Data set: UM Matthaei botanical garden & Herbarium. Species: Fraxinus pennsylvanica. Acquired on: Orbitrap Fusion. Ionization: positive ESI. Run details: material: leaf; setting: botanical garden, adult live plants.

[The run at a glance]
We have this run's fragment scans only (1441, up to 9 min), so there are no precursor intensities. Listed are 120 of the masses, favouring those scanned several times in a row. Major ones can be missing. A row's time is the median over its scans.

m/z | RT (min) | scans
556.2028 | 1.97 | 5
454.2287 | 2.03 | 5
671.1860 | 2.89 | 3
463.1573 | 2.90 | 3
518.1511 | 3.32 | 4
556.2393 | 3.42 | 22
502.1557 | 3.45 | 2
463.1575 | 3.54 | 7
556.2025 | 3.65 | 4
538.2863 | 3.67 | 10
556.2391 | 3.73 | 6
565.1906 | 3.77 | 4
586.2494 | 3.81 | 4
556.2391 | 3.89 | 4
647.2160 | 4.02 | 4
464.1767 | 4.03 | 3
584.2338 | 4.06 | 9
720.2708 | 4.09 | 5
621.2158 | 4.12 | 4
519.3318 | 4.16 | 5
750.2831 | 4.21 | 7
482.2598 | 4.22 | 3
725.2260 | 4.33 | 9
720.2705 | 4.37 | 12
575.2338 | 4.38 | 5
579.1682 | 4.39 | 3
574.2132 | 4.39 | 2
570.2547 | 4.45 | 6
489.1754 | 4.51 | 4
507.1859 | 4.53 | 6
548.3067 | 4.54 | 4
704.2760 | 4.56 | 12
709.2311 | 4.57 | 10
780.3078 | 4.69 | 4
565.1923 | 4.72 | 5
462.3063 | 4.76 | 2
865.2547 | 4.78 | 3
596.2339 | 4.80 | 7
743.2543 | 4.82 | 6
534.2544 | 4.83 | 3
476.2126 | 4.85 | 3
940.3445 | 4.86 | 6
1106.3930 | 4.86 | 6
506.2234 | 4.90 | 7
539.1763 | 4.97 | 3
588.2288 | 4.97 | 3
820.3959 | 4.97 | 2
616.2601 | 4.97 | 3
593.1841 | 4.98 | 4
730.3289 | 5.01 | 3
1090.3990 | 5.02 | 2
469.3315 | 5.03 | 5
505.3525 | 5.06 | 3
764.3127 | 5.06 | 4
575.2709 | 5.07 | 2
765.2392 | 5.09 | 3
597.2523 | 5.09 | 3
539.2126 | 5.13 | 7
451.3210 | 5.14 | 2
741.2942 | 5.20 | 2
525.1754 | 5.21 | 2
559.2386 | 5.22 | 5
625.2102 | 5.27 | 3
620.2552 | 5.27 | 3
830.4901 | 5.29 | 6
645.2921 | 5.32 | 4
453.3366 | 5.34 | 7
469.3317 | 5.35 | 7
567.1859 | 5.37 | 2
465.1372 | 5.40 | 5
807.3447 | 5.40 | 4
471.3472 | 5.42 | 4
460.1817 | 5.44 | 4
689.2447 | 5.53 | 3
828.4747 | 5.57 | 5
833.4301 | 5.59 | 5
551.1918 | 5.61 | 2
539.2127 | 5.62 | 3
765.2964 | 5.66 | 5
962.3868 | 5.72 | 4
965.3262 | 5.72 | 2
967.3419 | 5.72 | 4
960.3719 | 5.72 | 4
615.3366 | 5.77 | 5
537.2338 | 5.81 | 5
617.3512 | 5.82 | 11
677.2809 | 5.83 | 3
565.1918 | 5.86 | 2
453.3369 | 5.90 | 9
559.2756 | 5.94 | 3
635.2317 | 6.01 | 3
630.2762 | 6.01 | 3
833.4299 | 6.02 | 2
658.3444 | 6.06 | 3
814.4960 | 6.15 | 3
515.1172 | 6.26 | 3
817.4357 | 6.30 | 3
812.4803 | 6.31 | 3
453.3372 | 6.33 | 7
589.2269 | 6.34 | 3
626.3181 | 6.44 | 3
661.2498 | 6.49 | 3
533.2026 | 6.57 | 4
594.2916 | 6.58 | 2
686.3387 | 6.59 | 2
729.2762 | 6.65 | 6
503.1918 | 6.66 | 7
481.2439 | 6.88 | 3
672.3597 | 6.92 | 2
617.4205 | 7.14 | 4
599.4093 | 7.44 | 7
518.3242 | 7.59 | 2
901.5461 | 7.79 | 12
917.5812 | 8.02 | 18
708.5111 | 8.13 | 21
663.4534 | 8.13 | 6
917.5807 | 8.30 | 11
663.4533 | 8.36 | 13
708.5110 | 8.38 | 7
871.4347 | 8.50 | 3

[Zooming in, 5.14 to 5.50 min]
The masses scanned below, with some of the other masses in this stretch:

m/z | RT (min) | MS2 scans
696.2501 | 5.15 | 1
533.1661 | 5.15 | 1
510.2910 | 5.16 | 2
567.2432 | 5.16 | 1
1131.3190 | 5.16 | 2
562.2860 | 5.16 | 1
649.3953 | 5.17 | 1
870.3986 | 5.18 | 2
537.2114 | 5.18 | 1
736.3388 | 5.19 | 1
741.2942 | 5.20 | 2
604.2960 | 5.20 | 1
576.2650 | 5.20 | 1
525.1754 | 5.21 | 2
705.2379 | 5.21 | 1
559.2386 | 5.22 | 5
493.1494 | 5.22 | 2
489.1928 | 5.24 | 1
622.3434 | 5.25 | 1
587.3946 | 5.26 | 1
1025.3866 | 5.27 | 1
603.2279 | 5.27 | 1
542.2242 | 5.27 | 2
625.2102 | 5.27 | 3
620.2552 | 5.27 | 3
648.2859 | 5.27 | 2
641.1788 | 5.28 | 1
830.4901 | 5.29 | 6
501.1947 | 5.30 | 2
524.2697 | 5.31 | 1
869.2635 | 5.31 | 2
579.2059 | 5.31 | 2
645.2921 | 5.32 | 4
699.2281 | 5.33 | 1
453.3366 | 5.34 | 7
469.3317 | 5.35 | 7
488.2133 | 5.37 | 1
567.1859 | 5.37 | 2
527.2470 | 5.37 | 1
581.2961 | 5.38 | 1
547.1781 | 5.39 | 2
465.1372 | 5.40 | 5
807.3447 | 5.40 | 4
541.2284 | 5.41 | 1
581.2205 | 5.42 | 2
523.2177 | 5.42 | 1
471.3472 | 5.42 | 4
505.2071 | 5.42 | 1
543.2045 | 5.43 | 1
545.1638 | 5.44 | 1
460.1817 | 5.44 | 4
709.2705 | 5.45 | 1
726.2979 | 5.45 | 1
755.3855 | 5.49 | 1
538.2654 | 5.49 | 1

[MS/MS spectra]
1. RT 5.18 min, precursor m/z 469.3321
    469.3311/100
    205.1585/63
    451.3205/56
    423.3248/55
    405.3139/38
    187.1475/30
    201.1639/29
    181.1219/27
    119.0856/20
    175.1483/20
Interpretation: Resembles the [M+H-H2O]+ spectrum of Asiatic Acid (CC1CCC2(C(=O)O)CCC3(C)C(=CCC4C5(C)CC(O)C(O)C(C)(CO)C5CCC43C)C2C1C, m/z 471.3469); the precursor differs by -H2. Ion formula C30H45O4+. The formula is firmer than the structure.
Annotated peaks:
  119.0856 C9H11+
  175.1483 C13H19+
  187.1475 C14H19+
  201.1639 C15H21+
  205.1585 C14H21O+
  405.3139 C29H41O+
  423.3248 C29H43O2+
  451.3205 C30H43O3+
  469.3311 C30H45O4+ precursor

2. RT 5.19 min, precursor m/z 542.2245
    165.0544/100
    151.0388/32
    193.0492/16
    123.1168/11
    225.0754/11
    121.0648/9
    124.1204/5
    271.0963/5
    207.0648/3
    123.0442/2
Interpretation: Composition C25H36NO12+; not identified further. Likely class: Prenol lipids.
Annotated peaks:
  121.0648 C8H9O+
  123.1168 C9H15+
  151.0388 C8H7O3+
  165.0544 C9H9O3+
  193.0492 C10H9O4+
  225.0754 C11H13O5+
  271.0963 C16H15O4+

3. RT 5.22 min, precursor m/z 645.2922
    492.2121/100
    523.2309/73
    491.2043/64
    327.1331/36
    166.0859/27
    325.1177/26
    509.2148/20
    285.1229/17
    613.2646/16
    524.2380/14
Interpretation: Likely formula C35H40N4O8 ([M+H]+, ion C35H41N4O8+). Likely class: Tetrapyrroles and derivatives.
Annotated peaks:
  166.0859 C9H12NO2+
  285.1229 C16H17N2O3+
  325.1177 C18H17N2O4+
  327.1331 C18H19N2O4+
  492.2121 C27H30N3O6+
  523.2309 C30H35O8+
  524.2380 C28H34N3O7+
  613.2646 C34H37N4O7+

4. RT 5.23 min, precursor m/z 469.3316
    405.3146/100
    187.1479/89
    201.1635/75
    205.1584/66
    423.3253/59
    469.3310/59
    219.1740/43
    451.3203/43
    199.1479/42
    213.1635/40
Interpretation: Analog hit: a known compound | C=C(C)C1CCC2(C(=O)O)CCC3(C)C(CCC4C5(C)CCC(=O)C(C)(C)C5C(O)CC43C)C12 | [M+H]+ | delta -2.0157 | -H2. Ion C30H45O4+, neutral C30H44O4. The scaffold is a hypothesis.
Annotated peaks:
  187.1479 C14H19+
  199.1479 C15H19+
  201.1635 C15H21+
  205.1584 C14H21O+
  213.1635 C16H21+
  219.1740 C15H23O+
  405.3146 C29H41O+
  451.3203 C30H43O3+
  469.3310 C30H45O4+ precursor

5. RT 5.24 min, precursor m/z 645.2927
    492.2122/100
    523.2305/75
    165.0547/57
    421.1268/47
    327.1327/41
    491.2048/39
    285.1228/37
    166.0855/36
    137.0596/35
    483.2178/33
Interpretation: Likely formula C35H40N4O8 ([M+H]+, ion C35H41N4O8+).
Ranked candidates for C35H40N4O8 [M+H]+:
  C=CC1=C(C)C(Cc2[nH]c(C3c4[nH]c(Cc5[nH]c(C=O)c(C)c5CCO)c(C)c4C(=O)C3C(=O)OC)c(CCC(=O)O)c2C)NC1=O 34%
  C=CC1C(=O)NC(Cc2[nH]c(C3c4[nH]c(Cc5[nH]c(C=O)c(C)c5CCO)c(C)c4C(=O)C3C(=O)OC)c(CCC(=O)O)c2C)=C1C 6%
  C=CC1=C(C)C(CC2=NC(=C3c4[nH]c(Cc5[nH]c(C=O)c(C)c5CCO)c(C)c4C(=O)C3C(=O)OC)C(CCC(=O)O)C2C)NC1=O 4%
  not listed 56%
Annotated peaks:
  137.0596 C8H9O2+
  165.0547 C9H9O3+
  166.0855 C9H12NO2+
  285.1228 C16H17N2O3+
  327.1327 C18H19N2O4+
  421.1268 C24H21O7+
  491.2048 C29H31O7+
  492.2122 C27H30N3O6+

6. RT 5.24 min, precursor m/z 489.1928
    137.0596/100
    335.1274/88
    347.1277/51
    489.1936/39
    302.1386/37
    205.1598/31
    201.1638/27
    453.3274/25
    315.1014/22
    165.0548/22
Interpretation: Best ion formula, uncertain: C29H29O7+. This scan alone may not settle the call.
Annotated peaks:
  137.0596 C8H9O2+
  165.0548 C9H9O3+
  201.1638 C15H21+
  315.1014 C21H15O3+
  335.1274 C21H19O4+
  347.1277 C22H19O4+
  489.1936 C29H29O7+ precursor

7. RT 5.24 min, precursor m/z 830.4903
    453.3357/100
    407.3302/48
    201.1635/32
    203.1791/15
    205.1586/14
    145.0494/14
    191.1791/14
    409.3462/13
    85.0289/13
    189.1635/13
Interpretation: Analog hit: Glucopyranose, 1-O-[(2alpha,3beta,5xi,9xi,18xi,19alpha)-2,3,19-trihydroxy-28-oxoolean-12-en-28-yl]- | CC1(C)CCC2(C(=O)OC3OC(CO)C(O)C(O)C3O)CCC3(C)C(=CCC4C5(C)CC(O)C(O)C(C)(C)C5CCC43C)C2C1O | [M+NH4]+ | delta +162.0528 | +C6H10O5. So [M+NH4]+ of C42H68O15. The formula is firmer than the structure.
Annotated peaks:
  85.0289 C4H5O2+
  145.0494 C6H9O4+
  189.1635 C14H21+
  191.1791 C14H23+
  201.1635 C15H21+
  203.1791 C15H23+
  205.1586 C14H21O+
  407.3302 C29H43O+
  409.3462 C29H45O+
  453.3357 C30H45O3+

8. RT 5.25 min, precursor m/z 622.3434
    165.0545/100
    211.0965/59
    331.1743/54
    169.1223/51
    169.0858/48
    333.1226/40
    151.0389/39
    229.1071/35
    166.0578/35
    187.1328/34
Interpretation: Best ion formula, uncertain: C29H52NO13+.
Annotated peaks:
  151.0389 C8H7O3+
  165.0545 C9H9O3+
  169.0858 C9H13O3+
  169.1223 C10H17O2+
  187.1328 C10H19O3+
  211.0965 C11H15O4+
  229.1071 C11H17O5+
  331.1743 C16H27O7+

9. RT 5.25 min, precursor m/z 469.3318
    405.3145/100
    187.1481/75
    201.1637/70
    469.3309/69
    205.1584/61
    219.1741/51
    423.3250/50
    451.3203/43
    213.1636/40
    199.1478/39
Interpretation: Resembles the [M+H]+ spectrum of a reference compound (C=C(C)C1CCC2(C(=O)O)CCC3(C)C(CCC4C5(C)CCC(=O)C(C)(C)C5C(O)CC43C)C12, m/z 471.3469); the precursor differs by -H2. Likely C30H44O4, observed as [M+H]+. The link is tentative.
Annotated peaks:
  187.1481 C14H19+
  199.1478 C15H19+
  201.1637 C15H21+
  205.1584 C14H21O+
  213.1636 C16H21+
  219.1741 C15H23O+
  405.3145 C29H41O+
  451.3203 C30H43O3+
  469.3309 C30H45O4+ precursor

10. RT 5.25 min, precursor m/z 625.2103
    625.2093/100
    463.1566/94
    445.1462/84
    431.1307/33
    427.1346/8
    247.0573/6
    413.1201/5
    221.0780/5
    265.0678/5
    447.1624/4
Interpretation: Likely formula C27H38O15 ([M+Na]+, ion C27H38NaO15+). Likely class: Prenol lipids.
Ranked candidates for C27H38O15 [M+Na]+:
  CC=C1C(OC2OC(CO)C(O)C(O)C2O)OC=C(C(=O)OC)C1CC(=O)OCC(C(=O)O)C1CCC(C)C1C(=O)O 32%
  not listed 68%
Annotated peaks:
  221.0780 C10H14NaO4+
  247.0573 C11H12NaO5+
  265.0678 C11H14NaO6+
  413.1201 C20H22NaO8+
  427.1346 C21H24NaO8+
  431.1307 C20H24NaO9+
  445.1462 C21H26NaO9+
  463.1566 C21H28NaO10+
  625.2093 C27H38NaO15+ precursor

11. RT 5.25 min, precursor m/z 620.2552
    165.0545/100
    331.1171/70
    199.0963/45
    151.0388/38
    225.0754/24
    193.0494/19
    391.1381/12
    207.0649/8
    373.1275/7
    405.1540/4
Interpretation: Appears at about the same time as scan 10, and together they fit one molecule, C27H38O15, as [M+Na]+ there and [M+NH4]+ here. That would make the ion C27H42NO15+.
Ranked candidates for C27H38O15 [M+NH4]+:
  CC=C1C(OC2OC(CO)C(O)C(O)C2O)OC=C(C(=O)OC)C1CC(=O)OCC(C(=O)O)C1CCC(C)C1C(=O)O 38%
  not listed 62%
Annotated peaks:
  151.0388 C8H7O3+
  165.0545 C9H9O3+
  193.0494 C10H9O4+
  199.0963 C10H15O4+
  207.0649 C11H11O4+
  225.0754 C11H13O5+
  331.1171 C18H19O6+

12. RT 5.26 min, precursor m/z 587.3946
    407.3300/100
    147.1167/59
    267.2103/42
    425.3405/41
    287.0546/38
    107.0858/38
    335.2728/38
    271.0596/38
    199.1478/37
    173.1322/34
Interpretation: Composition C35H55O7+; not identified further.
Annotated peaks:
  107.0858 C8H11+
  147.1167 C11H15+
  173.1322 C13H17+
  199.1478 C15H19+
  267.2103 C20H27+
  271.0596 C15H11O5+
  287.0546 C15H11O6+
  335.2728 C25H35+
  407.3300 C29H43O+
  425.3405 C29H45O2+

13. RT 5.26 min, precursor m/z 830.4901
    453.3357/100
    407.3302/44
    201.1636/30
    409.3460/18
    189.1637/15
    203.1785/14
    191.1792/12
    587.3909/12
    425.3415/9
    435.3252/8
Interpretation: Likely formula C42H68O15 ([M+NH4]+, ion C42H72NO15+). Likely class: Prenol lipids.
Annotated peaks:
  189.1637 C14H21+
  191.1792 C14H23+
  201.1636 C15H21+
  203.1785 C15H23+
  407.3302 C29H43O+
  409.3460 C29H45O+
  425.3415 C29H45O2+
  435.3252 C30H43O2+
  453.3357 C30H45O3+
  587.3909 C35H55O7+

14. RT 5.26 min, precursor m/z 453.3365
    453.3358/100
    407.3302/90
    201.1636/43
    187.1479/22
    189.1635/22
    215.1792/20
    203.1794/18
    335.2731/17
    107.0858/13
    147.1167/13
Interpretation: Composition C30H45O3+; not identified further. Likely class: Prenol lipids.
Annotated peaks:
  107.0858 C8H11+
  147.1167 C11H15+
  187.1479 C14H19+
  189.1635 C14H21+
  201.1636 C15H21+
  203.1794 C15H23+
  215.1792 C16H23+
  335.2731 C25H35+
  407.3302 C29H43O+
  453.3358 C30H45O3+ precursor

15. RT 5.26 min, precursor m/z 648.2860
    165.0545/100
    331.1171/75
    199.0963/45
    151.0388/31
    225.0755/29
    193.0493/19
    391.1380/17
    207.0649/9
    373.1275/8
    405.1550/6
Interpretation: Tentatively CC=C1C(OC2OC(CO)C(O)C(O)C2O)OC=C(C(=O)OC)C1CC(=O)OCC(C(=O)OC)C1CCC(C)C1C(=O)OC or a related isomer (C29H42O15, [M+NH4]+). Likely class: Prenol lipids.
Ranked candidates for C29H42O15 [M+NH4]+:
  CC=C1C(OC2OC(CO)C(O)C(O)C2O)OC=C(C(=O)OC)C1CC(=O)OCC(C(=O)OC)C1CCC(C)C1C(=O)OC 38%
  C=CC1C(OC2OC(CO)C(O)C(O)C2O)OC=C(C(=O)OC)C1CC(=O)OC1CC2C(COC(O)C2C(=O)OCC)C1C (in silico) 3%
  not listed 59%
Annotated peaks:
  151.0388 C8H7O3+
  165.0545 C9H9O3+
  193.0493 C10H9O4+
  199.0963 C10H15O4+
  207.0649 C11H11O4+
  225.0755 C11H13O5+
  331.1171 C18H19O6+

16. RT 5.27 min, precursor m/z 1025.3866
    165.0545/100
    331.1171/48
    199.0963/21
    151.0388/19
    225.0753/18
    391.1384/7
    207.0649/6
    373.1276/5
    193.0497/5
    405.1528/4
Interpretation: Best ion formula, uncertain: C48H65O24+. This ion alone may not settle the call.
Annotated peaks:
  151.0388 C8H7O3+
  165.0545 C9H9O3+
  193.0497 C10H9O4+
  199.0963 C10H15O4+
  207.0649 C11H11O4+
  225.0753 C11H13O5+
  331.1171 C18H19O6+
  373.1276 C20H21O7+
  391.1384 C20H23O8+

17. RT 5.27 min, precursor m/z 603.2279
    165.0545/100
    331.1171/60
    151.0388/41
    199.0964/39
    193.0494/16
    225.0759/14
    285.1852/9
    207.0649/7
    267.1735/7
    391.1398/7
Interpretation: Elutes with scan 10, and the two masses fit one molecule, C27H38O15, as [M+Na]+ there and [M+H]+ here. So this ion is probably C27H39O15+.
Ranked candidates for C27H38O15 [M+H]+:
  CC=C1C(OC2OC(CO)C(O)C(O)C2O)OC=C(C(=O)OC)C1CC(=O)OCC(C(=O)O)C1CCC(C)C1C(=O)O 38%
  not listed 62%
Annotated peaks:
  151.0388 C8H7O3+
  165.0545 C9H9O3+
  193.0494 C10H9O4+
  199.0964 C10H15O4+
  207.0649 C11H11O4+
  225.0759 C11H13O5+
  267.1735 C19H23O+
  285.1852 C19H25O2+
  331.1171 C18H19O6+
  391.1398 C20H23O8+

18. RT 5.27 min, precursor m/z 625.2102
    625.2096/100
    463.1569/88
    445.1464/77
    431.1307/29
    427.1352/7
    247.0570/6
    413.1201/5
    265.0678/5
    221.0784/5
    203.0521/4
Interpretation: Likely formula C27H38O15 ([M+Na]+, ion C27H38NaO15+). Likely class: Prenol lipids.
Ranked candidates for C27H38O15 [M+Na]+:
  CC=C1C(OC2OC(CO)C(O)C(O)C2O)OC=C(C(=O)OC)C1CC(=O)OCC(C(=O)O)C1CCC(C)C1C(=O)O 32%
  not listed 68%
Annotated peaks:
  203.0521 C6H12NaO6+
  221.0784 C10H14NaO4+
  247.0570 C11H12NaO5+
  265.0678 C11H14NaO6+
  413.1201 C20H22NaO8+
  427.1352 C21H24NaO8+
  431.1307 C20H24NaO9+
  445.1464 C21H26NaO9+
  463.1569 C21H28NaO10+
  625.2096 C27H38NaO15+ precursor

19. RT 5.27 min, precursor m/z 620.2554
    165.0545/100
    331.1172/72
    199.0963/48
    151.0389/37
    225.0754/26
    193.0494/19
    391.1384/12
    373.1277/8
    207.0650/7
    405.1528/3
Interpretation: Comes out with scan 10, and together they fit one molecule, C27H38O15, as [M+Na]+ there and [M+NH4]+ here. The ion is then C27H42NO15+.
Ranked candidates for C27H38O15 [M+NH4]+:
  CC=C1C(OC2OC(CO)C(O)C(O)C2O)OC=C(C(=O)OC)C1CC(=O)OCC(C(=O)O)C1CCC(C)C1C(=O)O 38%
  not listed 62%
Annotated peaks:
  151.0389 C8H7O3+
  165.0545 C9H9O3+
  193.0494 C10H9O4+
  199.0963 C10H15O4+
  207.0650 C11H11O4+
  225.0754 C11H13O5+
  331.1172 C18H19O6+

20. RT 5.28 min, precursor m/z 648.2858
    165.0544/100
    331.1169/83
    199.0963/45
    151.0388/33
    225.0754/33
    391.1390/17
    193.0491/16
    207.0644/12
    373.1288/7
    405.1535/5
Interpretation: Tentatively CC=C1C(OC2OC(CO)C(O)C(O)C2O)OC=C(C(=O)OC)C1CC(=O)OCC(C(=O)OC)C1CCC(C)C1C(=O)OC or a related isomer (C29H42O15, [M+NH4]+). Likely class: Prenol lipids.
Ranked candidates for C29H42O15 [M+NH4]+:
  CC=C1C(OC2OC(CO)C(O)C(O)C2O)OC=C(C(=O)OC)C1CC(=O)OCC(C(=O)OC)C1CCC(C)C1C(=O)OC 38%
  C=CC1C(OC2OC(CO)C(O)C(O)C2O)OC=C(C(=O)OC)C1CC(=O)OC1CC2C(COC(O)C2C(=O)OCC)C1C (in silico) 3%
  not listed 59%
Annotated peaks:
  151.0388 C8H7O3+
  165.0544 C9H9O3+
  193.0491 C10H9O4+
  199.0963 C10H15O4+
  207.0644 C11H11O4+
  225.0754 C11H13O5+
  331.1169 C18H19O6+

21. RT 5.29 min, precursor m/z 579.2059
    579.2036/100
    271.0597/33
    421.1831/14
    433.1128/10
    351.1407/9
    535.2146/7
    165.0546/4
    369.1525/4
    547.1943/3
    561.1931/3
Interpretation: Likely formula C26H36O13 ([M+Na]+, ion C26H36NaO13+).
Annotated peaks:
  165.0546 C9H9O3+
  271.0597 C15H11O5+
  351.1407 C16H24NaO7+
  421.1831 C20H30NaO8+
  535.2146 C25H36NaO11+
  561.1931 C26H34NaO12+
  579.2036 C26H36NaO13+ precursor

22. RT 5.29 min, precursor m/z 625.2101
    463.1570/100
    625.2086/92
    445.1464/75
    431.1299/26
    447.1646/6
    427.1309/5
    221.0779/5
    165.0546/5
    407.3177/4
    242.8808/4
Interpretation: Likely formula C27H38O15 ([M+Na]+, ion C27H38NaO15+). Likely class: Prenol lipids.
Ranked candidates for C27H38O15 [M+Na]+:
  CC=C1C(OC2OC(CO)C(O)C(O)C2O)OC=C(C(=O)OC)C1CC(=O)OCC(C(=O)O)C1CCC(C)C1C(=O)O 32%
  not listed 68%
Annotated peaks:
  165.0546 C9H9O3+
  221.0779 C10H14NaO4+
  431.1299 C20H24NaO9+
  445.1464 C21H26NaO9+
  447.1646 C23H27O9+
  463.1570 C21H28NaO10+
  625.2086 C27H38NaO15+ precursor

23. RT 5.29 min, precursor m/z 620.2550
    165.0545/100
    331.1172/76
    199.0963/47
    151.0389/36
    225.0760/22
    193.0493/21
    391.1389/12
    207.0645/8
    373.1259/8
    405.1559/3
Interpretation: Elutes with scan 10, and the two masses fit one molecule, C27H38O15, as [M+Na]+ there and [M+NH4]+ here. So this ion is probably C27H42NO15+.
Ranked candidates for C27H38O15 [M+NH4]+:
  CC=C1C(OC2OC(CO)C(O)C(O)C2O)OC=C(C(=O)OC)C1CC(=O)OCC(C(=O)O)C1CCC(C)C1C(=O)O 38%
  not listed 62%
Annotated peaks:
  151.0389 C8H7O3+
  165.0545 C9H9O3+
  193.0493 C10H9O4+
  199.0963 C10H15O4+
  207.0645 C11H11O4+
  225.0760 C11H13O5+
  331.1172 C18H19O6+

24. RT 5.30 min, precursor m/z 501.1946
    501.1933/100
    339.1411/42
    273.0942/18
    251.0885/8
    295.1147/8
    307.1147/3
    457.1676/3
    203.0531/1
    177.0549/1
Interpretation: Likely formula C21H34O12 ([M+Na]+, ion C21H34NaO12+). Likely class: Prenol lipids.
Annotated peaks:
  251.0885 C11H16NaO5+
  273.0942 C10H18NaO7+
  295.1147 C13H20NaO6+
  307.1147 C14H20NaO6+
  339.1411 C15H24NaO7+
  457.1676 C19H30NaO11+
  501.1933 C21H34NaO12+ precursor

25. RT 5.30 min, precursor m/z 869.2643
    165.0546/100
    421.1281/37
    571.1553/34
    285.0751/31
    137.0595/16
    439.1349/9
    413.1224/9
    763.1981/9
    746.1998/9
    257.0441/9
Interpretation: Best ion formula, uncertain: C39H47O22+. The selected precursor is its M+2 isotope peak.

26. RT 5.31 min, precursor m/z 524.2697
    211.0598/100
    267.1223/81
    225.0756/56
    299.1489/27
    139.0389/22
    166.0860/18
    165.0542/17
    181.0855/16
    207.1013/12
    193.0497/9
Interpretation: Likely formula C23H38O12 ([M+NH4]+, ion C23H42NO12+). This scan alone may not settle the call.
Annotated peaks:
  139.0389 C7H7O3+
  165.0542 C9H9O3+
  166.0860 C9H12NO2+
  181.0855 C10H13O3+
  193.0497 C10H9O4+
  207.1013 C12H15O3+
  211.0598 C10H11O5+
  225.0756 C11H13O5+
  267.1223 C14H19O5+
  299.1489 C15H23O6+

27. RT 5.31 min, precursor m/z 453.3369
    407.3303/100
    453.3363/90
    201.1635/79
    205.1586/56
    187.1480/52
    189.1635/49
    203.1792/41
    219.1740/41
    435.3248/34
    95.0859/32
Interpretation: Composition C30H45O3+; not identified further. Likely class: Prenol lipids.
Annotated peaks:
  95.0859 C7H11+
  187.1480 C14H19+
  189.1635 C14H21+
  201.1635 C15H21+
  203.1792 C15H23+
  205.1586 C14H21O+
  219.1740 C15H23O+
  407.3303 C29H43O+
  435.3248 C30H43O2+
  453.3363 C30H45O3+ precursor

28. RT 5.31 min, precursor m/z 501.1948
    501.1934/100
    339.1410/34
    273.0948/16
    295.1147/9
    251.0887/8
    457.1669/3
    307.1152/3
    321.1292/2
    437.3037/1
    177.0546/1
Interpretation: Likely formula C21H34O12 ([M+Na]+, ion C21H34NaO12+). Likely class: Prenol lipids.
Annotated peaks:
  251.0887 C11H16NaO5+
  273.0948 C10H18NaO7+
  295.1147 C13H20NaO6+
  307.1152 C14H20NaO6+
  321.1292 C15H22NaO6+
  339.1410 C15H24NaO7+
  457.1669 C19H30NaO11+
  501.1934 C21H34NaO12+ precursor

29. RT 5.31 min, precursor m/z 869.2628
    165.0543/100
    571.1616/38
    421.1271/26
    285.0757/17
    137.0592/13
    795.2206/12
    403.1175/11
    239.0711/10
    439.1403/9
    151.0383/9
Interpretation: Best ion formula, uncertain: C39H47O22+. The selected precursor is its M+2 isotope peak.

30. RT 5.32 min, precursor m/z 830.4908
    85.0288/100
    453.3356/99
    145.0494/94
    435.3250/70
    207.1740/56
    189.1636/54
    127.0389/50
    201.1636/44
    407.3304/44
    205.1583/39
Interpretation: Tentatively CC1(C)CCC2(C(=O)OC3OC(CO)C(O)C(O)C3OC3OC(CO)C(O)C(O)C3O)CCC3(C)C(=CCC4C5(C)CC(O)C(O)C(C)(C)C5CCC43C)C2C1O or a related isomer (C42H68O15, [M+NH4]+). Likely class: Prenol lipids.
Ranked candidates for C42H68O15 [M+NH4]+:
  CC1(C)CCC2(C(=O)OC3OC(CO)C(O)C(O)C3OC3OC(CO)C(O)C(O)C3O)CCC3(C)C(=CCC4C5(C)CC(O)C(O)C(C)(C)C5CCC43C)C2C1O 33%
  CC1(C)CCC2(C(=O)OC3OC(COC4OC(CO)C(O)C(O)C4O)C(O)C(O)C3O)CCC3(C)C(=CCC4C5(C)CC(O)C(O)C(C)(C)C5CCC43C)C2C1O 3%
  not listed 64%
Annotated peaks:
  85.0288 C4H5O2+
  127.0389 C6H7O3+
  145.0494 C6H9O4+
  189.1636 C14H21+
  201.1636 C15H21+
  205.1583 C14H21O+
  207.1740 C14H23O+
  407.3304 C29H43O+
  435.3250 C30H43O2+
  453.3356 C30H45O3+

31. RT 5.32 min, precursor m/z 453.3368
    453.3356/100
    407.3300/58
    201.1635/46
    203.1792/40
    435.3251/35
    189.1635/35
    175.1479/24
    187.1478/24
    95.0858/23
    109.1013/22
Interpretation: Composition C30H45O3+; not identified further. Likely class: Prenol lipids.
Annotated peaks:
  95.0858 C7H11+
  109.1013 C8H13+
  175.1479 C13H19+
  187.1478 C14H19+
  189.1635 C14H21+
  201.1635 C15H21+
  203.1792 C15H23+
  407.3300 C29H43O+
  435.3251 C30H43O2+
  453.3356 C30H45O3+ precursor

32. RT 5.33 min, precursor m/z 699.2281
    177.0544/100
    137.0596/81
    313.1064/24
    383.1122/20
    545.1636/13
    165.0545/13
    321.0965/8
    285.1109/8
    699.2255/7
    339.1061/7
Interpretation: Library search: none. Tentative formulas, best first: C35H39O15+, score 0.69. Top candidate: [M+H]+ of C35H38O15. If C35H39O15+: fragments: 545.1636 C27H29O12+, 383.1122 C21H19O7+, 339.1061 C16H19O8+, 321.0965 C16H17O7+, 313.1064 C18H17O5+, 285.1109 C17H17O4+, 177.0544 C10H9O3+, 165.0545 C9H9O3+, 137.0596 C8H9O2+.

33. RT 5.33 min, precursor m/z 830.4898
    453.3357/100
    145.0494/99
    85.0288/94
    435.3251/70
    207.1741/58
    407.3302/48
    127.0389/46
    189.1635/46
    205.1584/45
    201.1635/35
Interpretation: Tentatively CC1(C)CCC2(C(=O)OC3OC(CO)C(O)C(O)C3OC3OC(CO)C(O)C(O)C3O)CCC3(C)C(=CCC4C5(C)CC(O)C(O)C(C)(C)C5CCC43C)C2C1O or a related isomer (C42H68O15, [M+NH4]+). Likely class: Prenol lipids.
Ranked candidates for C42H68O15 [M+NH4]+:
  CC1(C)CCC2(C(=O)OC3OC(CO)C(O)C(O)C3OC3OC(CO)C(O)C(O)C3O)CCC3(C)C(=CCC4C5(C)CC(O)C(O)C(C)(C)C5CCC43C)C2C1O 33%
  CC1(C)CCC2(C(=O)OC3OC(COC4OC(CO)C(O)C(O)C4O)C(O)C(O)C3O)CCC3(C)C(=CCC4C5(C)CC(O)C(O)C(C)(C)C5CCC43C)C2C1O 3%
  not listed 64%
Annotated peaks:
  85.0288 C4H5O2+
  127.0389 C6H7O3+
  145.0494 C6H9O4+
  189.1635 C14H21+
  201.1635 C15H21+
  205.1584 C14H21O+
  207.1741 C14H23O+
  407.3302 C29H43O+
  435.3251 C30H43O2+
  453.3357 C30H45O3+

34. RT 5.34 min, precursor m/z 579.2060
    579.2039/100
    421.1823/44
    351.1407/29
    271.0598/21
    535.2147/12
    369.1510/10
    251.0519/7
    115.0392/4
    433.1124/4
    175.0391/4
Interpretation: Likely formula C26H36O13 ([M+Na]+, ion C26H36NaO13+).
Annotated peaks:
  115.0392 C5H7O3+
  175.0391 C10H7O3+
  251.0519 C10H12NaO6+
  271.0598 C15H11O5+
  351.1407 C16H24NaO7+
  369.1510 C16H26NaO8+
  421.1823 C20H30NaO8+
  535.2147 C25H36NaO11+
  579.2039 C26H36NaO13+ precursor

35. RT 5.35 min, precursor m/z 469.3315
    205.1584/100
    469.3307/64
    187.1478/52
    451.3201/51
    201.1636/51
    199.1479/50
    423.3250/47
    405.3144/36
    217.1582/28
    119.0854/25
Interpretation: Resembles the [M+H-H2O]+ spectrum of Asiatic Acid (CC1CCC2(C(=O)O)CCC3(C)C(=CCC4C5(C)CC(O)C(O)C(C)(CO)C5CCC43C)C2C1C, m/z 471.3469); the precursor differs by -H2. That gives C30H45O4+. The formula is firmer than the structure.
Annotated peaks:
  119.0854 C9H11+
  187.1478 C14H19+
  199.1479 C15H19+
  201.1636 C15H21+
  205.1584 C14H21O+
  217.1582 C15H21O+
  405.3144 C29H41O+
  423.3250 C29H43O2+
  451.3201 C30H43O3+
  469.3307 C30H45O4+ precursor

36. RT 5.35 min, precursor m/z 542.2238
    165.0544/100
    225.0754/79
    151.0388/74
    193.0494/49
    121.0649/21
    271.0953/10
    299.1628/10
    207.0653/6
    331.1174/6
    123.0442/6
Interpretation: Tentatively Ligstroside, CC=C1C(OC2OC(CO)C(O)C(O)C2O)OC=C(C(=O)OC)C1CC(=O)OCCc1ccc(O)cc1 or a related isomer (C25H32O12, [M+NH4]+). Likely class: Prenol lipids.
Ranked candidates for C25H32O12 [M+NH4]+:
  Ligstroside, CC=C1C(OC2OC(CO)C(O)C(O)C2O)OC=C(C(=O)OC)C1CC(=O)OCCc1ccc(O)cc1 24%
  CC=C1C(OC2OC(CO)C(O)C(O)C2O)OC=C(C(=O)OC)C1CC(=O)Oc1ccc(CCO)cc1 9%
  not listed 67%
Annotated peaks:
  121.0649 C8H9O+
  123.0442 C7H7O2+
  151.0388 C8H7O3+
  165.0544 C9H9O3+
  193.0494 C10H9O4+
  207.0653 C11H11O4+
  225.0754 C11H13O5+
  271.0953 C16H15O4+
  299.1628 C19H23O3+
  331.1174 C18H19O6+

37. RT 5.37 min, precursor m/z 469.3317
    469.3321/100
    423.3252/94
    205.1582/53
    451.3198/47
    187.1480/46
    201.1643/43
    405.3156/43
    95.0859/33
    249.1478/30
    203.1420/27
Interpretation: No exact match. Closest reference: Hederagenin, CC1(C)CCC2(C(=O)O)CCC3(C)C(=CCC4C5(C)CCC(O)C(C)(CO)C5CCC43C)C2C1 ([M+H]+ 473.3625), shifted by -4.0313 (-H4). That gives C30H44O4 ([M+H]+). Most simply four fewer hydrogens (two more double bonds or rings), position undetermined. The scaffold is a hypothesis.
Annotated peaks:
  95.0859 C7H11+
  187.1480 C14H19+
  201.1643 C15H21+
  203.1420 C14H19O+
  205.1582 C14H21O+
  405.3156 C29H41O+
  423.3252 C29H43O2+
  451.3198 C30H43O3+
  469.3321 C30H45O4+ precursor

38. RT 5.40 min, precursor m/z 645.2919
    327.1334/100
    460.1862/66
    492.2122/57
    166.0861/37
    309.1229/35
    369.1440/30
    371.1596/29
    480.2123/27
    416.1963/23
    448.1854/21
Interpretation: Tentatively C=CC1=C(C)C(CC2=NC(=C3c4[nH]c(Cc5[nH]c(C=O)c(C)c5CCO)c(C)c4C(=O)C3C(=O)OC)C(CCC(=O)O)C2C)NC1=O or a related isomer (C35H40N4O8, [M+H]+). Likely class: Tetrapyrroles and derivatives.
Ranked candidates for C35H40N4O8 [M+H]+:
  C=CC1=C(C)C(CC2=NC(=C3c4[nH]c(Cc5[nH]c(C=O)c(C)c5CCO)c(C)c4C(=O)C3C(=O)OC)C(CCC(=O)O)C2C)NC1=O 30%
  not listed 70%
Annotated peaks:
  166.0861 C9H12NO2+
  309.1229 C18H17N2O3+
  327.1334 C18H19N2O4+
  369.1440 C20H21N2O5+
  371.1596 C20H23N2O5+
  416.1963 C25H26N3O3+
  448.1854 C25H26N3O5+
  460.1862 C26H26N3O5+
  480.2123 C26H30N3O6+
  492.2122 C27H30N3O6+

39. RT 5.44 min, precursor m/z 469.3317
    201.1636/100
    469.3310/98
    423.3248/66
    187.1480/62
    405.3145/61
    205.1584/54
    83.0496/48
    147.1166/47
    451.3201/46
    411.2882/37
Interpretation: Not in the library, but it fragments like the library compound (C=C(C)C1CCC2(C(=O)O)CCC3(C)C(CCC4C5(C)CCC(=O)C(C)(C)C5C(O)CC43C)C12) offset by -2.0157 = -H2. Ion C30H45O4+, neutral C30H44O4. Treat the relationship as a lead only.
Annotated peaks:
  147.1166 C11H15+
  187.1480 C14H19+
  201.1636 C15H21+
  205.1584 C14H21O+
  405.3145 C29H41O+
  451.3201 C30H43O3+
  469.3310 C30H45O4+ precursor

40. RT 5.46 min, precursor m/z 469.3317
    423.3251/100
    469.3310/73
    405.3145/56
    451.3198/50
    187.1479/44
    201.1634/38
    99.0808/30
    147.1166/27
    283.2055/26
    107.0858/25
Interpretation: Composition C30H45O4+; not identified further. Likely class: Prenol lipids.
Annotated peaks:
  99.0808 C6H11O+
  107.0858 C8H11+
  147.1166 C11H15+
  187.1479 C14H19+
  201.1634 C15H21+
  283.2055 C20H27O+
  405.3145 C29H41O+
  423.3251 C29H43O2+
  451.3198 C30H43O3+
  469.3310 C30H45O4+ precursor

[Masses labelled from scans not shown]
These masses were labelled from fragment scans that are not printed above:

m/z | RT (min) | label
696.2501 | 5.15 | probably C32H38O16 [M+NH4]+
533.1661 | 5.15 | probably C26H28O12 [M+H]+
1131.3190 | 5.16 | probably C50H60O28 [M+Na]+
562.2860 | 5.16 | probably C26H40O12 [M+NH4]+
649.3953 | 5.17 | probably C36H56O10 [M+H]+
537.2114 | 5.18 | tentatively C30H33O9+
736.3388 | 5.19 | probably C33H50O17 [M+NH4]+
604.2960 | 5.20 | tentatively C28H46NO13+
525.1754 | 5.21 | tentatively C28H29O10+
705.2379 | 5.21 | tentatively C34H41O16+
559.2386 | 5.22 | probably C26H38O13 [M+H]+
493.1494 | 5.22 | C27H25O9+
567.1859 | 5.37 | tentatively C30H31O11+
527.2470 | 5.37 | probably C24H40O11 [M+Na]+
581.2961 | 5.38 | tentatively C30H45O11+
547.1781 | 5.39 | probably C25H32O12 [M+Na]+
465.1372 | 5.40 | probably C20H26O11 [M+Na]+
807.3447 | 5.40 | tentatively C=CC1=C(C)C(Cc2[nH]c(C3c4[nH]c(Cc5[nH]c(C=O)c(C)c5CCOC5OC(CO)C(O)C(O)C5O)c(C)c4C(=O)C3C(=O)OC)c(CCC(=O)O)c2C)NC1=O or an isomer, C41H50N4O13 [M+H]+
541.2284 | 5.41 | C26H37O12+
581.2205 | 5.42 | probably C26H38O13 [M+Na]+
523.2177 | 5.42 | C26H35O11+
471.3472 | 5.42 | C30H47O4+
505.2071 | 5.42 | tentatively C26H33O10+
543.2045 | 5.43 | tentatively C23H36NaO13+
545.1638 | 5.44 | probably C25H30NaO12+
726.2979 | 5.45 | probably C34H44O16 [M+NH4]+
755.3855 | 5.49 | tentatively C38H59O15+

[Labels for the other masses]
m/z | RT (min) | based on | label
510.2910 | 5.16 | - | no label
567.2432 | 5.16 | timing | probably [M+Na]+ of the molecule that gives 562.2860 (C26H40O12)
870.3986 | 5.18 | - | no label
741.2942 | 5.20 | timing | probably [M+Na]+ of the molecule that gives 736.3388 (C33H50O17)
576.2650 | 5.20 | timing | probably [M+NH4]+ of the molecule that gives 559.2386 (C26H38O13)
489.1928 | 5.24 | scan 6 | tentatively C29H29O7+
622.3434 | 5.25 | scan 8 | tentatively C29H52NO13+
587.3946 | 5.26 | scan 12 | C35H55O7+
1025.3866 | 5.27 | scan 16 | tentatively C48H65O24+
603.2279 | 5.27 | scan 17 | probably C27H38O15 [M+H]+
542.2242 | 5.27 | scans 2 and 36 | tentatively Ligstroside or an isomer, C25H32O12 [M+NH4]+
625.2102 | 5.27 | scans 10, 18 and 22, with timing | probably [M+Na]+ of the molecule that gives 603.2279 (C27H38O15)
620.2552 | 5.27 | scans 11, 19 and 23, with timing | probably [M+NH4]+ of the molecule that gives 603.2279 (C27H38O15)
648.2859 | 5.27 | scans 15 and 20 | tentatively CC=C1C(OC2OC(CO)C(O)C(O)C2O)OC=C(C(=O)OC)C1CC(=O)OCC(C(=O)OC)C1CCC(C)C1C(=O)OC or an isomer, C29H42O15 [M+NH4]+
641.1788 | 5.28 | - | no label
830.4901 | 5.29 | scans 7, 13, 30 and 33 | tentatively CC1(C)CCC2(C(=O)OC3OC(CO)C(O)C(O)C3OC3OC(CO)C(O)C(O)C3O)CCC3(C)C(=CCC4C5(C)CC(O)C(O)C(C)(C)C5CCC43C)C2C1O or an isomer, C42H68O15 [M+NH4]+
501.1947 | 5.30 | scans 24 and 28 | probably C21H34O12 [M+Na]+
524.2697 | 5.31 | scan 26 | probably C23H38O12 [M+NH4]+
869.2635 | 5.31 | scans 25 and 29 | perhaps an isotope peak of C39H47O22+
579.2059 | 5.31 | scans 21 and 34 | probably C26H36O13 [M+Na]+
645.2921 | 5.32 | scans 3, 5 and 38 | tentatively C=CC1=C(C)C(CC2=NC(=C3c4[nH]c(Cc5[nH]c(C=O)c(C)c5CCO)c(C)c4C(=O)C3C(=O)OC)C(CCC(=O)O)C2C)NC1=O or an isomer, C35H40N4O8 [M+H]+
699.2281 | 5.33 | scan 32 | no label
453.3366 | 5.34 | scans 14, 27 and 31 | C30H45O3+
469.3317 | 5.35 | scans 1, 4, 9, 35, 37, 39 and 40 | probably C30H44O4 [M+H]+
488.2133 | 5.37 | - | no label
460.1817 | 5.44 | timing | probably [M+NH4]+ of the molecule that gives 465.1372 (C20H26O11)
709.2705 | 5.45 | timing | probably [M+H]+ of the molecule that gives 726.2979 (C34H44O16)
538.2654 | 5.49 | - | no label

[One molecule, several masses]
- At 5.16 min, 2 masses probably come from one molecule, C26H40O12: 562.2860 [M+NH4]+ and 567.2432 [M+Na]+.
- At 5.19 min, 2 masses probably come from one molecule, C33H50O17: 736.3388 [M+NH4]+ and 741.2942 [M+Na]+.
- At 5.22 min, 2 masses probably come from one molecule, C26H38O13: 559.2386 [M+H]+ and 576.2650 [M+NH4]+.
- At 5.27 min, 3 masses probably come from one molecule, C27H38O15: 603.2279 [M+H]+, 625.2102 [M+Na]+ and 620.2552 [M+NH4]+.
- At 5.40 min, 2 masses probably come from one molecule, C20H26O11: 465.1372 [M+Na]+ and 460.1817 [M+NH4]+.
- At 5.45 min, 2 masses probably come from one molecule, C34H44O16: 726.2979 [M+NH4]+ and 709.2705 [M+H]+.